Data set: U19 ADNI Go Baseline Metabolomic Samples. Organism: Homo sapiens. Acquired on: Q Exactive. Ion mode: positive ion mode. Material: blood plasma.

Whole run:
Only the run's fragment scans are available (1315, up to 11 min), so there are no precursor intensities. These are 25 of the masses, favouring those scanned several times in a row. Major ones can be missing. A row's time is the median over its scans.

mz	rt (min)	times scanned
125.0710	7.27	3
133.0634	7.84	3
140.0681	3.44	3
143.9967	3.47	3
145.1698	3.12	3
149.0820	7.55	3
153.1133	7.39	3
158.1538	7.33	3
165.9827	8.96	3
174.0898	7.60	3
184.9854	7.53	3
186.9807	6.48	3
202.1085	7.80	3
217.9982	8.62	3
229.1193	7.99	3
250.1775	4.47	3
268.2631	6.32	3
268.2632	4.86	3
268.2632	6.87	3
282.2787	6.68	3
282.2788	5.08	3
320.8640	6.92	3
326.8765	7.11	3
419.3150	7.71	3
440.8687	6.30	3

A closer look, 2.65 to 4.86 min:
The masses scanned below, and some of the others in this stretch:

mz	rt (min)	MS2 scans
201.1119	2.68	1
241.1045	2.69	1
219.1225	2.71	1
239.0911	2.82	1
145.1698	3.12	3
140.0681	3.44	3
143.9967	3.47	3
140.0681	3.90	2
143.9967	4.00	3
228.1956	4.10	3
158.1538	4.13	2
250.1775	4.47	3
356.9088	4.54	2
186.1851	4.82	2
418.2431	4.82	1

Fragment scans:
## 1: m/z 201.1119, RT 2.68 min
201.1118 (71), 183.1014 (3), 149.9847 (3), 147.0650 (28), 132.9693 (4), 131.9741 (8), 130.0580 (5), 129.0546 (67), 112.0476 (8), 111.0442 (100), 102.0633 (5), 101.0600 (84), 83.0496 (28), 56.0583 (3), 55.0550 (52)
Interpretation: Ion formula C10H17O4+; adduct and structure open.
Peak formulas, by exact mass:
201.1118: C10H17O4+ precursor
147.0650: C6H11O4+ (C4H6 lost)
129.0546: C6H9O3+ (C4H8O lost)
111.0442: C6H7O2+ (C4H10O2 lost)
101.0600: C5H9O2+
83.0496: C5H7O+
55.0550: C4H7+

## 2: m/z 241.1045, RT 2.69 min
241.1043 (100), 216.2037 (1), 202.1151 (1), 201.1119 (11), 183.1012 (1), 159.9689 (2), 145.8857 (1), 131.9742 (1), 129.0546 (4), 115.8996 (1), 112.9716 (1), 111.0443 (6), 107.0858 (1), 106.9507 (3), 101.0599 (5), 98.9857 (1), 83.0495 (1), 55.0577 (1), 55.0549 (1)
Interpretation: C10H18NaO5+; most likely C10H18O5 as [M+Na]+. No structure assigned. This ion alone may not settle the call.
Peak formulas, by exact mass:
241.1043: C10H18NaO5+ precursor
201.1119: C10H17O4+ (HNaO lost)
183.1012: C10H15O3+
129.0546: C6H9O3+
111.0443: C6H7O2+
107.0858: C8H11+
101.0599: C5H9O2+
83.0495: C5H7O+
55.0549: C4H7+

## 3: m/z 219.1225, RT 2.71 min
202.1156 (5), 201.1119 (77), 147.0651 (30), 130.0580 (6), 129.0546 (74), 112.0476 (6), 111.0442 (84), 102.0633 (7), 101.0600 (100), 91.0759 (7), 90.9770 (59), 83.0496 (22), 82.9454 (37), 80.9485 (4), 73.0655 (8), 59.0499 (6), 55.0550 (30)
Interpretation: Elutes with scan 2, and together they fit one molecule, C10H18O5, as [M+Na]+ there and [M+H]+ here. So this ion is probably C10H19O5+.
Peak formulas, by exact mass:
201.1119: C10H17O4+ (H2O lost)
147.0651: C6H11O4+ (C4H8O lost)
129.0546: C6H9O3+ (C4H10O2 lost)
111.0442: C6H7O2+
101.0600: C5H9O2+
91.0759: C4H11O2+
83.0496: C5H7O+
73.0655: C4H9O+
59.0499: C3H7O+
55.0550: C4H7+

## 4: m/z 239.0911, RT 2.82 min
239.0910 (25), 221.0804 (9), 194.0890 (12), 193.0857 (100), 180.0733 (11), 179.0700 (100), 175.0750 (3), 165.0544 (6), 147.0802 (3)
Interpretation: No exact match. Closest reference: Divaric acid, CCCc1cc(O)cc(O)c1C(=O)O ([M+H]+ 197.0808), shifted by +42.0106 (+C2H2O). So [M+H]+ of C12H14O5. Treat the relationship as a lead only.
Peak formulas, by exact mass:
239.0910: C12H15O5+ precursor
221.0804: C12H13O4+ (H2O lost)
193.0857: C11H13O3+ (CH2O2 lost)
179.0700: C10H11O3+ (C2H4O2 lost)
175.0750: C11H11O2+ (CH2O2 + H2O lost)
165.0544: C9H9O3+ (C3H6O2 lost)
147.0802: C10H11O+ (C2H4O4 lost)

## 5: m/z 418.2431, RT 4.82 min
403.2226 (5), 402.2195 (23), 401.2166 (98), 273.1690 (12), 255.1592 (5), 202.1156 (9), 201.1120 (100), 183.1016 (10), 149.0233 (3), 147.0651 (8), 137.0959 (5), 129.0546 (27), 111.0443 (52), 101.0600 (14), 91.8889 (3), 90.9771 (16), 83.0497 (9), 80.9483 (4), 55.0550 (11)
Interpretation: Ion formula C20H36NO8+; adduct and structure open.
Peak formulas, by exact mass:
401.2166: C20H33O8+ (NH3 lost)
273.1690: C14H25O5+
255.1592: C14H23O4+
201.1120: C10H17O4+
183.1016: C10H15O3+
147.0651: C6H11O4+
137.0959: C9H13O+
129.0546: C6H9O3+
111.0443: C6H7O2+
101.0600: C5H9O2+
83.0497: C5H7O+
55.0550: C4H7+

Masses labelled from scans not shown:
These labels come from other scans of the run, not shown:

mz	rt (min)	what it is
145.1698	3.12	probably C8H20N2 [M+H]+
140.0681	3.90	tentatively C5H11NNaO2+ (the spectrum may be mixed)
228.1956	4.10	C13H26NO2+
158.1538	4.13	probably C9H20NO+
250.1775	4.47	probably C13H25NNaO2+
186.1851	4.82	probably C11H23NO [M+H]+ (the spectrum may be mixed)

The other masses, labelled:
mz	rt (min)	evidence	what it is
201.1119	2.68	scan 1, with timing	probably [M+H-H2O]+ of the molecule that gives 219.1225 (C10H18O5)
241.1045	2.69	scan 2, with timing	probably [M+Na]+ of the molecule that gives 219.1225 (C10H18O5)
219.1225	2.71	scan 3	probably C10H18O5 [M+H]+
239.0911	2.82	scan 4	probably C12H14O5 [M+H]+
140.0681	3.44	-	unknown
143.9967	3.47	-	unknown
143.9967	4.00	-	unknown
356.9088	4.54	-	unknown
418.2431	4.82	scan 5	C20H36NO8+

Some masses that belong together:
- At 2.71 min, 3 masses probably come from one molecule, C10H18O5: 219.1225 [M+H]+, 241.1045 [M+Na]+ and 201.1119 [M+H-H2O]+.